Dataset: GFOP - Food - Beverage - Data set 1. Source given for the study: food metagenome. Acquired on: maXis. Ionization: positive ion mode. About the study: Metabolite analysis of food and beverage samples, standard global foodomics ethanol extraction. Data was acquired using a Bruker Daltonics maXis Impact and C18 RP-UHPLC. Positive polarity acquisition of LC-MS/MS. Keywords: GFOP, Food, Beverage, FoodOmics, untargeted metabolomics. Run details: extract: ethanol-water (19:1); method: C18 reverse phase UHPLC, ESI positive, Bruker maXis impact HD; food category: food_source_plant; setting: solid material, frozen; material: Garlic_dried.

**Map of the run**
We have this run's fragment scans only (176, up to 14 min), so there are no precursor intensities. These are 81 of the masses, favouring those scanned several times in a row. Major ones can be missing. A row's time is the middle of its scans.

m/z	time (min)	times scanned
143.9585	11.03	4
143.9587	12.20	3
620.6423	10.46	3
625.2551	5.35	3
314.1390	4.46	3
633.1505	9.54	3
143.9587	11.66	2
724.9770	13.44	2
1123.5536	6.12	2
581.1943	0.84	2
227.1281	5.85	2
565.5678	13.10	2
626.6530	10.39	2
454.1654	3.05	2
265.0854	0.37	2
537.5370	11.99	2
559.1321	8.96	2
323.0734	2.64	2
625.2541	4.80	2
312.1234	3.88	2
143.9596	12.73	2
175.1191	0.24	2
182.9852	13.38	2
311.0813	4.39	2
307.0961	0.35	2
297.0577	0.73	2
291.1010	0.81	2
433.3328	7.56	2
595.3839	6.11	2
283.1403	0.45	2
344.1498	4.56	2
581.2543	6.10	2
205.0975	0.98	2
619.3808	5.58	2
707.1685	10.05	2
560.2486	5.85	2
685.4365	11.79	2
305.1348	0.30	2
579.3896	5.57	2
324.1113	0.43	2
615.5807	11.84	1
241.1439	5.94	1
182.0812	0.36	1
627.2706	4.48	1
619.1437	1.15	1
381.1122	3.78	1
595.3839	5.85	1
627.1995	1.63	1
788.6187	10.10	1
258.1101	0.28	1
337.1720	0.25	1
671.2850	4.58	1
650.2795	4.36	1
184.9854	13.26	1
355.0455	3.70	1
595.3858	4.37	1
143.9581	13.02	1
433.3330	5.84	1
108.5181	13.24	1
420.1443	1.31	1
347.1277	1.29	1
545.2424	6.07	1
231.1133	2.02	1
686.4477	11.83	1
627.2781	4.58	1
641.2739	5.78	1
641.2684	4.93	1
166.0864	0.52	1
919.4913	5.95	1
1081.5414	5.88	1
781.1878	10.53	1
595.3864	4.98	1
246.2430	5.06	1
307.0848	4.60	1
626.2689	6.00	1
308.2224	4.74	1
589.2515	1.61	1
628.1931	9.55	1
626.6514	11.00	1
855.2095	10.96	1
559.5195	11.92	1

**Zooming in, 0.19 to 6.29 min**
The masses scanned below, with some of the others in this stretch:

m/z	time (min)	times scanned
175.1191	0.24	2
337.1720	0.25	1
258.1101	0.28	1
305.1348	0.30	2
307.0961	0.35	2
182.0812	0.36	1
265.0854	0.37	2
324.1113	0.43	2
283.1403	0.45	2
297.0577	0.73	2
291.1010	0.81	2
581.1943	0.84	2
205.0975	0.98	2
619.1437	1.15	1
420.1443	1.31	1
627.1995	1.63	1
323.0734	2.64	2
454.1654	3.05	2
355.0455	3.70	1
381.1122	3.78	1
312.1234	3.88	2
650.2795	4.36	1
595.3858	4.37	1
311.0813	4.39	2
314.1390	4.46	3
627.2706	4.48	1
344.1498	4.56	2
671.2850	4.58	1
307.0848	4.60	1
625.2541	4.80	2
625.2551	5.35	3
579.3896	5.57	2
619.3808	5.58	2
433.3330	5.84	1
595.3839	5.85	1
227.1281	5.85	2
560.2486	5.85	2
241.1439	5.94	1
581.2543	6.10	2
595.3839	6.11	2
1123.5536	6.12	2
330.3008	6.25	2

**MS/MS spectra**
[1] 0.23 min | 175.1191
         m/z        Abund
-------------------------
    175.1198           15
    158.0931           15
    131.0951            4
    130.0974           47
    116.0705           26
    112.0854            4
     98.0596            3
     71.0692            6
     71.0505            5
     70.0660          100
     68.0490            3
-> Likely Arginine, NC(N)=NCCCC(N)C(=O)O (C6H14N4O2, [M+H]+). Class: Carboxylic acids and derivatives.
Peaks:
70.0660 C4H8N+ (loss of C2H7N3O2)
116.0705 C5H10NO2+ from *CCCC(N)C(=O)O
130.0974 C5H12N3O+ (loss of CH3NO)
158.0931 C6H12N3O2+ (loss of NH3)
175.1198 C6H15N4O2+ (precursor)
Chance of each structure for C6H14N4O2 [M+H]+:
Arginine, NC(N)=NCCCC(N)C(=O)O 85%
something else 15%

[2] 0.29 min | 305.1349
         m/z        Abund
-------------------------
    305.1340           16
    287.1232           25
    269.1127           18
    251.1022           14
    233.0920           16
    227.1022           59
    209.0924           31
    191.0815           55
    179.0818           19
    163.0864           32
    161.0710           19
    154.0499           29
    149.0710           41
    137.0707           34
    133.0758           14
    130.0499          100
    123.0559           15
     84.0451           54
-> Likely Deoxyfructosazine, OCC(O)C(O)Cc1cnc(C(O)C(O)C(O)CO)cn1 or a close isomer (C12H20N2O7, [M+H]+).
Peaks:
84.0451 C4H6NO+
123.0559 C6H7N2O+ (loss of C6H14O6)
130.0499 C5H8NO3+ (loss of C7H13NO4)
133.0758 C8H9N2+
137.0707 C7H9N2O+ (loss of C5H12O6)
149.0710 C8H9N2O+
154.0499 C7H8NO3+ (loss of C5H13NO4)
161.0710 C9H9N2O+
163.0864 C9H11N2O+
179.0818 C9H11N2O2+
191.0815 C10H11N2O2+
209.0924 C10H13N2O3+
227.1022 C10H15N2O4+ (loss of C2H6O3)
233.0920 C12H13N2O3+
251.1022 C12H15N2O4+ (loss of 3 H2O)
269.1127 C12H17N2O5+ (loss of 2 H2O)
287.1232 C12H19N2O6+ (loss of H2O)
305.1340 C12H21N2O7+ (precursor)
Chance of each structure for C12H20N2O7 [M+H]+:
Deoxyfructosazine, OCC(O)C(O)Cc1cnc(C(O)C(O)C(O)CO)cn1 27%
OCC(O)C(O)Cc1cncc(C(O)C(O)C(O)CO)n1 6%
CC(O)C(O)C(O)c1cnc(C(O)C(O)C(O)CO)cn1 4%
something else 63%

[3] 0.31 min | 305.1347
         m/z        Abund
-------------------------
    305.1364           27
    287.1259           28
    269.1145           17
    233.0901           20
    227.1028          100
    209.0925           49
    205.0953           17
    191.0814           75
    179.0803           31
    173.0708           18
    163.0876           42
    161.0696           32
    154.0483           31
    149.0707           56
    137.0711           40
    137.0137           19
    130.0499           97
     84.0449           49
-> Likely Deoxyfructosazine, OCC(O)C(O)Cc1cnc(C(O)C(O)C(O)CO)cn1 or a close isomer (C12H20N2O7, [M+H]+). Class: Diazines.
Peaks:
84.0449 C4H6NO+
130.0499 C5H8NO3+ (loss of C7H13NO4)
137.0711 C7H9N2O+ (loss of C5H12O6)
149.0707 C8H9N2O+
163.0876 C9H11N2O+
173.0708 C10H9N2O+
191.0814 C10H11N2O2+
209.0925 C10H13N2O3+
227.1028 C10H15N2O4+ (loss of C2H6O3)
305.1364 C12H21N2O7+ (precursor)
Chance of each structure for C12H20N2O7 [M+H]+:
Deoxyfructosazine, OCC(O)C(O)Cc1cnc(C(O)C(O)C(O)CO)cn1 27%
OCC(O)C(O)Cc1cncc(C(O)C(O)C(O)CO)n1 6%
CC(O)C(O)C(O)c1cnc(C(O)C(O)C(O)CO)cn1 4%
something else 63%

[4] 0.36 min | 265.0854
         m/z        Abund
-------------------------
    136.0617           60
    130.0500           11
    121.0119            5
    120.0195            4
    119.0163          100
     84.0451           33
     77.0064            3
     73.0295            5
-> Likely Glutamyl-S-methylcysteine, CSCC(NC(=O)CCC(N)C(=O)O)C(=O)O (C9H16N2O5S, [M+H]+). Class: Carboxylic acids and derivatives.
Peaks:
84.0451 C4H6NO+ (loss of C5H11NO4S)
119.0163 C4H7O2S+ from *C(CSC)C(=O)O
130.0500 C5H8NO3+ from *C(=O)CCC(N)C(=O)O
Chance of each structure for C9H16N2O5S [M+H]+:
Glutamyl-S-methylcysteine, CSCC(NC(=O)CCC(N)C(=O)O)C(=O)O 71%
something else 29%

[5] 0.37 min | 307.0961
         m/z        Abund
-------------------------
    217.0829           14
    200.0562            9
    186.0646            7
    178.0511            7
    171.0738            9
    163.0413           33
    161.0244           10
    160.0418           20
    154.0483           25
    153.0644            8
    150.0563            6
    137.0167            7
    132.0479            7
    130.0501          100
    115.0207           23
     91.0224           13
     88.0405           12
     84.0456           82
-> Composition C11H19N2O6S+; not identified further. This scan alone may not settle the call.

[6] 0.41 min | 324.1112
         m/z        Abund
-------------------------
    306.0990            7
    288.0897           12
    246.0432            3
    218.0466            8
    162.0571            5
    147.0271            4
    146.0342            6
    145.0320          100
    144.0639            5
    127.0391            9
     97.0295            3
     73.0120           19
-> Best ion formula, uncertain: C12H22NO7S+. This ion alone may not settle the call.
Peaks:
127.0391 C6H7O3+ (loss of C6H15NO4S)
145.0320 C6H9O2S+ (loss of C6H13NO5)
288.0897 C12H18NO5S+ (loss of 2 H2O)

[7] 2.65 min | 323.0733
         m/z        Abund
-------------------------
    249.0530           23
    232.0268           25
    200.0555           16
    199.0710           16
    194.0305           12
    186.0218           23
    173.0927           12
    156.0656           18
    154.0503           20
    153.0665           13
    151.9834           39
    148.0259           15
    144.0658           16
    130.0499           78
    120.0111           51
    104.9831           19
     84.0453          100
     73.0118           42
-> Tentatively gamma-glutamyl-S-allylmercaptocysteine, C=CCSSCC(NC(=O)CCC(N)C(=O)O)C(=O)O (C11H18N2O5S2, [M+H]+). Class: Carboxylic acids and derivatives.
Peaks:
84.0453 C4H6NO+
104.9831 C3H5S2+
120.0111 C3H6NO2S+
130.0499 C5H8NO3+ (loss of C6H11NO2S2)
144.0658 C6H10NO3+ (loss of C5H9NO2S2)
148.0259 C7H4N2O2+•
151.9834 C3H6NO2S2+ (loss of C8H13NO3)
153.0665 C7H9N2O2+ (loss of C4H10O3S2)
154.0503 C7H8NO3+ (loss of C4H11NO2S2)
156.0656 C7H10NO3+ (loss of C4H9NO2S2)
173.0927 C7H13N2O3+ (loss of C4H6O2S2)
186.0218 C7H8NO3S+ (loss of C4H11NO2S)
194.0305 C6H12NO2S2+ (loss of C5H7NO3)
199.0710 C8H11N2O4+ (loss of C3H8OS2)
232.0268 C8H10NO5S+ (loss of C3H9NS)
249.0530 C8H13N2O5S+ (loss of C3H6S)
Chance of each structure for C11H18N2O5S2 [M+H]+:
gamma-glutamyl-S-allylmercaptocysteine, C=CCSSCC(NC(=O)CCC(N)C(=O)O)C(=O)O 68%
something else 32%

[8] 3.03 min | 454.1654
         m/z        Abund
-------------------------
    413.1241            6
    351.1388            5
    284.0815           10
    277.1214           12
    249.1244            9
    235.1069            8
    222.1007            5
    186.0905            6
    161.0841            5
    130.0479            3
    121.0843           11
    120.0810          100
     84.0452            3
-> Likely formula C20H27N3O7S ([M+H]+, ion C20H28N3O7S+).
Peaks:
120.0810 C8H10N+
186.0905 C12H12NO+
235.1069 C12H15N2O3+
249.1244 C13H17N2O3+
Chance of each structure for C20H27N3O7S [M+H]+:
C=CC[S+]([O-])CC(NC(=O)C(Cc1ccccc1)NC(=O)CCC(N)C(=O)O)C(=O)O (in silico) 16%
something else 84%

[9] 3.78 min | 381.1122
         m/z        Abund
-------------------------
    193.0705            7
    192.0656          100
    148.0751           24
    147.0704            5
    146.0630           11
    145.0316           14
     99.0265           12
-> Ranked ion formulas (unconfirmed): C17H21N2O6S+, score 0.84. Top candidate: [M+H]+ of C17H20N2O6S. Under C17H21N2O6S+: fragments: 192.0656 C10H10NO3+, 148.0751 C9H10NO+, 146.0630 C6H12NOS+, 145.0316 C6H9O2S+, 99.0265 C5H7S+.

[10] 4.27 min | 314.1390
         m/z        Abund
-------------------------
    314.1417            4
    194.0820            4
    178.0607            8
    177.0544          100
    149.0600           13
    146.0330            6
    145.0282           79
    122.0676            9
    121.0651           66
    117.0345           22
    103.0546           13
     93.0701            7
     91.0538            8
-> Putatively feruloyltyramine (C18H19NO4, [M+H]+): c1c(C=CC(=O)NCCc2ccc(O)cc2)ccc(O)c1OC.
Peaks:
91.0538 C7H7+ benzyl/tropylium
93.0701 C7H9+
103.0546 C8H7+
121.0651 C8H9O+ from *CCc1ccc(O)cc1
145.0282 C9H5O2+ (loss of C9H15NO2)
149.0600 C9H9O2+ from *C=Cc1ccc(O)c(OC)c1
177.0544 C10H9O3+ feruloyl acylium
194.0820 C10H12NO3+ from *NC(=O)C=Cc1ccc(O)c(OC)c1
314.1417 C18H20NO4+ (precursor)

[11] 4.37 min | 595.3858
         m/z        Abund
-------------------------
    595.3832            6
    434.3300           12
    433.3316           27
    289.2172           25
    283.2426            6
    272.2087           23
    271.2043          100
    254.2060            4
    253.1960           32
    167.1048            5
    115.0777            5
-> Likely formula C33H54O9 ([M+H]+, ion C33H55O9+).

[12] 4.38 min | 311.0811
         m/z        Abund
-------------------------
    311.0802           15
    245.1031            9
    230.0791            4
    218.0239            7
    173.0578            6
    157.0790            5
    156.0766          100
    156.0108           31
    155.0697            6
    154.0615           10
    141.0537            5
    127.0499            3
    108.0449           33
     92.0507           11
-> Likely Sulfadimethoxine, COc1cc(NS(=O)(=O)c2ccc(N)cc2)nc(OC)n1 (C12H14N4O4S, [M+H]+). Class: Benzene and substituted derivatives.
Peaks:
108.0449 C6H6NO+
141.0537 C7H9O3+ (loss of C5H6N4OS)
154.0615 C6H8N3O2+ from *Nc1cc(OC)nc(OC)n1
155.0697 C8H11O3+ (loss of C4H4N4OS)
156.0108 C6H6NO2S+ from *S(=O)(=O)c1ccc(N)cc1
156.0766 C6H10N3O2+ from *Nc1cc(OC)nc(OC)n1
218.0239 C6H8N3O4S+ from *S(=O)(=O)Nc1cc(OC)nc(OC)n1
245.1031 C12H13N4O2+ (loss of H2O2S)
311.0802 C12H15N4O4S+ (precursor)
Chance of each structure for C12H14N4O4S [M+H]+:
Sulfadimethoxine, COc1cc(NS(=O)(=O)c2ccc(N)cc2)nc(OC)n1 79%
sulphamoprine, COc1cc(OC)nc(NS(=O)(=O)c2ccc(N)cc2)n1 9%
Sulfadoxine, COc1ncnc(NS(=O)(=O)c2ccc(N)cc2)c1OC 5%
something else 7%

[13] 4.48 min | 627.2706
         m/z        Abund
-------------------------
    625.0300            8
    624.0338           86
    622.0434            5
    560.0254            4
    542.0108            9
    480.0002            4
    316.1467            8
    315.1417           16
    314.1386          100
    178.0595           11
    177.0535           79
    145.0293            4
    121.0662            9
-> This mass peaks at the same time as that of scan 10, and together they fit one molecule, C18H19NO4, as [M+H]+ there and [2M+H]+ here. That would make the ion C36H39N2O8+.

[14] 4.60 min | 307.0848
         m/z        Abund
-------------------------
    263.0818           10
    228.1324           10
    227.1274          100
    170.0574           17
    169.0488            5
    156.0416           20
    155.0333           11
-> Mass differences fit SO3 to 227.1274. Ranked ion formulas (unconfirmed): C12H19O7S+, score 0.14.

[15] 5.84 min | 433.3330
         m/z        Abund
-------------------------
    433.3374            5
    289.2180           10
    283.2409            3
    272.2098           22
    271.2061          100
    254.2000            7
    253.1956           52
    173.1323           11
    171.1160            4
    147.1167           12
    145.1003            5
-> Tentatively Gitogenin, CC1CCC2(OC1)OC1CC3C4CCC5CC(O)C(O)CC5(C)C4CCC3(C)C1C2C or a related isomer (C27H44O4, [M+H]+).
Peaks:
145.1003 C11H13+
147.1167 C11H15+
171.1160 C13H15+
173.1323 C13H17+
271.2061 C19H27O+ (loss of C8H18O3)
Chance of each structure for C27H44O4 [M+H]+:
Gitogenin, CC1CCC2(OC1)OC1CC3C4CCC5CC(O)C(O)CC5(C)C4CCC3(C)C1C2C 22%
Rockogenin, CC1CCC2(OC1)OC1CC3C4CCC5CC(O)CCC5(C)C4CC(O)C3(C)C1C2C 7%
Chlorogenin, CC1CCC2(OC1)OC1CC3C4CC(O)C5CC(O)CCC5(C)C4CCC3(C)C1C2C 5%
5beta-spirostan-1beta,3alpha-diol, CC1CCC2(OC1)OC1CC3C4CCC5CC(O)CC(O)C5(C)C4CCC3(C)C1C2C 4%
something else 62%

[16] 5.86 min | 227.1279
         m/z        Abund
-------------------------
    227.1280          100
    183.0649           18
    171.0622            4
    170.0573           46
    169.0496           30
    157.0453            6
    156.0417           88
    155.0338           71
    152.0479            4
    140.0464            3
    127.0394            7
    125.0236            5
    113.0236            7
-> Likely Allixin, CCCCCc1oc(C)c(OC)c(=O)c1O (C12H18O4, [M+H]+). Class: Pyrans.
Peaks:
113.0236 C5H5O3+ (loss of C7H14O)
125.0236 C6H5O3+ (loss of C6H14O)
127.0394 C6H7O3+ (loss of C6H12O)
155.0338 C7H7O4+ from *c1oc(C)c(OC)c(=O)c1O
156.0417 C7H8O4+•
169.0496 C8H9O4+ from *Cc1oc(C)c(OC)c(=O)c1O
170.0573 C8H10O4+•
183.0649 C9H11O4+ (loss of C3H8)
227.1280 C12H19O4+ (precursor)
Chance of each structure for C12H18O4 [M+H]+:
Allixin, CCCCCc1oc(C)c(OC)c(=O)c1O 73%
3-butyl-4,5-dimethoxybenzene-1,2-diol, CCCCc1c(O)c(O)cc(OC)c1OC 3%
something else 24%

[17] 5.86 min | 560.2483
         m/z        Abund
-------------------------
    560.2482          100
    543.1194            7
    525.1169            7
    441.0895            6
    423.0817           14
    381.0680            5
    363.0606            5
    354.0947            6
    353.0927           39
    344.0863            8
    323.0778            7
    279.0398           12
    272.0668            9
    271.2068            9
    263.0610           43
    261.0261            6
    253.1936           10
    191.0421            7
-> Unassigned.

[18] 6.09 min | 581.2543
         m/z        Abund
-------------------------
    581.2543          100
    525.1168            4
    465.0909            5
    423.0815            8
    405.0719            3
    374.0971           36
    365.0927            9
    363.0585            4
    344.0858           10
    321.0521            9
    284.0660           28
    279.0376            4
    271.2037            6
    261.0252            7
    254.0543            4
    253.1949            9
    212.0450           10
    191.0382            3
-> Unknown.

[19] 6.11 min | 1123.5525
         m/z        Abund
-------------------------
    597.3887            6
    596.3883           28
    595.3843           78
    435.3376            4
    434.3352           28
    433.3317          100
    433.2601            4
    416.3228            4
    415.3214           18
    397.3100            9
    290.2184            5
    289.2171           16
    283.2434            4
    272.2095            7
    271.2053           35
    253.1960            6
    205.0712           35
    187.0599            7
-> Likely formula C53H86O25 ([M+H]+, ion C53H87O25+).
Peaks:
187.0599 C8H11O5+
205.0712 C8H13O6+
253.1960 C19H25+
271.2053 C19H27O+
289.2171 C19H29O2+
397.3100 C27H41O2+
415.3214 C27H43O3+
433.3317 C27H45O4+

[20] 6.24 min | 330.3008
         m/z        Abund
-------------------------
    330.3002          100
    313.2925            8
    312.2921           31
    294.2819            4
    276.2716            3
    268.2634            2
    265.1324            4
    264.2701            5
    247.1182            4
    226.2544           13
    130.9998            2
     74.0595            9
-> Composition C19H40NO3+; not identified further.

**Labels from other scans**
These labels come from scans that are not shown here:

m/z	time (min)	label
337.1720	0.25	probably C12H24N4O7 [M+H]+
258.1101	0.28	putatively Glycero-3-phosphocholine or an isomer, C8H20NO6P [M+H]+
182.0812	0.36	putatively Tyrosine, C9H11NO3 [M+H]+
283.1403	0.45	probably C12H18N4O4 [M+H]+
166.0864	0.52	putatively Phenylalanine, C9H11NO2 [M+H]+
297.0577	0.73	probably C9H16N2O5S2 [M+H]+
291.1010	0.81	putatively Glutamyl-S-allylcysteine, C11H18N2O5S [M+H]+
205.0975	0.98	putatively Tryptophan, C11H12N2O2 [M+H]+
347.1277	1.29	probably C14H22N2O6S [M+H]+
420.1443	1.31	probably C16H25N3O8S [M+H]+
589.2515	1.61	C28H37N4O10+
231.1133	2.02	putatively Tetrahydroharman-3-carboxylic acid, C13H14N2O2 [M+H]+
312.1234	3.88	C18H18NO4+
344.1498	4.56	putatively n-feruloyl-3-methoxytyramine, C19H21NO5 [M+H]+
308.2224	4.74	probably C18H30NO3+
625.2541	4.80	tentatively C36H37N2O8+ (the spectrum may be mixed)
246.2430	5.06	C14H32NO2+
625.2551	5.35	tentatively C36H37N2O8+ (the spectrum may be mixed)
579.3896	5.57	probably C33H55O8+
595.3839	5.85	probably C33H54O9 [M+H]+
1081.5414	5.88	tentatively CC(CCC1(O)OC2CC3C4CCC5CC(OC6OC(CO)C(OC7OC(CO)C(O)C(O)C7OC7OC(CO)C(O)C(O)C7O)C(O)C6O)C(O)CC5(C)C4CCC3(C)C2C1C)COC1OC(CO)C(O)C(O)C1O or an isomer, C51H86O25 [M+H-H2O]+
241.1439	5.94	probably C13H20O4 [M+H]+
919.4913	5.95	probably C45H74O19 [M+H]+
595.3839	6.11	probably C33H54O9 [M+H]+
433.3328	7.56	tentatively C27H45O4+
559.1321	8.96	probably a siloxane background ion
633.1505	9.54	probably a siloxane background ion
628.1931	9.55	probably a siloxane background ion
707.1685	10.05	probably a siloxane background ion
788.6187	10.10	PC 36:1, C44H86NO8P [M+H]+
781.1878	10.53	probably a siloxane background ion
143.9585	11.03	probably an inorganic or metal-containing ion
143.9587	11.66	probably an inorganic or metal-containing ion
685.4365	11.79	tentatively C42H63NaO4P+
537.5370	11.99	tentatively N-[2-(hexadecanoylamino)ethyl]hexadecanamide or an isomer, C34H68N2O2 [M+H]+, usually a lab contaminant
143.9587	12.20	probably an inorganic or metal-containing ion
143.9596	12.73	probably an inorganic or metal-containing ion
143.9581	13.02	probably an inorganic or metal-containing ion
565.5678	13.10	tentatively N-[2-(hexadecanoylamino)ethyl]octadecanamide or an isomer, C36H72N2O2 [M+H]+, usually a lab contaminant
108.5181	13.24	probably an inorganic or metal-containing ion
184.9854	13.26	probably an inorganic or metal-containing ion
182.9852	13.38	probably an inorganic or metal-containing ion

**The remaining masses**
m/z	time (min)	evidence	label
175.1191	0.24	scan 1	likely Arginine, C6H14N4O2 [M+H]+
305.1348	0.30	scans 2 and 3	likely Deoxyfructosazine or an isomer, C12H20N2O7 [M+H]+
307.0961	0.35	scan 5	probably C11H19N2O6S+
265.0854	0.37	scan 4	likely Glutamyl-S-methylcysteine, C9H16N2O5S [M+H]+
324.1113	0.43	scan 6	tentatively C12H22NO7S+
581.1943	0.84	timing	probably [2M+H]+ of the molecule that gives 291.1010 (putatively Glutamyl-S-allylcysteine)
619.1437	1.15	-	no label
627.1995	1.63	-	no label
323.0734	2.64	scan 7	tentatively gamma-glutamyl-S-allylmercaptocysteine, C11H18N2O5S2 [M+H]+
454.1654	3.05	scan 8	probably C20H27N3O7S [M+H]+
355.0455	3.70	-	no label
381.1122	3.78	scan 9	no label
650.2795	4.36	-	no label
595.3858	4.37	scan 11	probably C33H54O9 [M+H]+
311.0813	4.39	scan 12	likely Sulfadimethoxine, C12H14N4O4S [M+H]+, often an added standard
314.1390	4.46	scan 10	putatively feruloyltyramine, C18H19NO4 [M+H]+
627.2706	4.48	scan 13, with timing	probably [2M+H]+ of the molecule that gives 314.1390 (putatively feruloyltyramine)
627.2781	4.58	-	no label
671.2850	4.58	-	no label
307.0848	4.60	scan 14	no label
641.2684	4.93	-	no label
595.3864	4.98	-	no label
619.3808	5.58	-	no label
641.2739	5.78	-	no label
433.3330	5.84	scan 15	tentatively Gitogenin or an isomer, C27H44O4 [M+H]+
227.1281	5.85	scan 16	likely Allixin, C12H18O4 [M+H]+
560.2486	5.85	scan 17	no label
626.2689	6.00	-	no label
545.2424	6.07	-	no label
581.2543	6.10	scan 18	no label
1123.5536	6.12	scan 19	probably C53H86O25 [M+H]+
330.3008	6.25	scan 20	probably C19H40NO3+
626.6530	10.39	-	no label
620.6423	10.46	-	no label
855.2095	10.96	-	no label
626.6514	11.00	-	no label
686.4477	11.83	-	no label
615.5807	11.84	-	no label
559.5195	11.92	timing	probably [M+Na]+ of the molecule that gives 537.5370 (tentatively N-[2-(hexadecanoylamino)ethyl]hexadecanamide or an isomer), usually a lab contaminant
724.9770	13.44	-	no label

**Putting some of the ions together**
- At 0.81 min, 2 masses probably come from one molecule, putatively Glutamyl-S-allylcysteine (C11H18N2O5S): 291.1010 [M+H]+ and 581.1943 [2M+H]+.
- At 4.46 min, 2 masses probably come from one molecule, putatively feruloyltyramine (C18H19NO4): 314.1390 [M+H]+ and 627.2706 [2M+H]+.
- At 11.99 min, 2 masses probably come from one molecule, tentatively N-[2-(hexadecanoylamino)ethyl]hexadecanamide or an isomer (C34H68N2O2), usually a lab contaminant: 537.5370 [M+H]+ and 559.5195 [M+Na]+.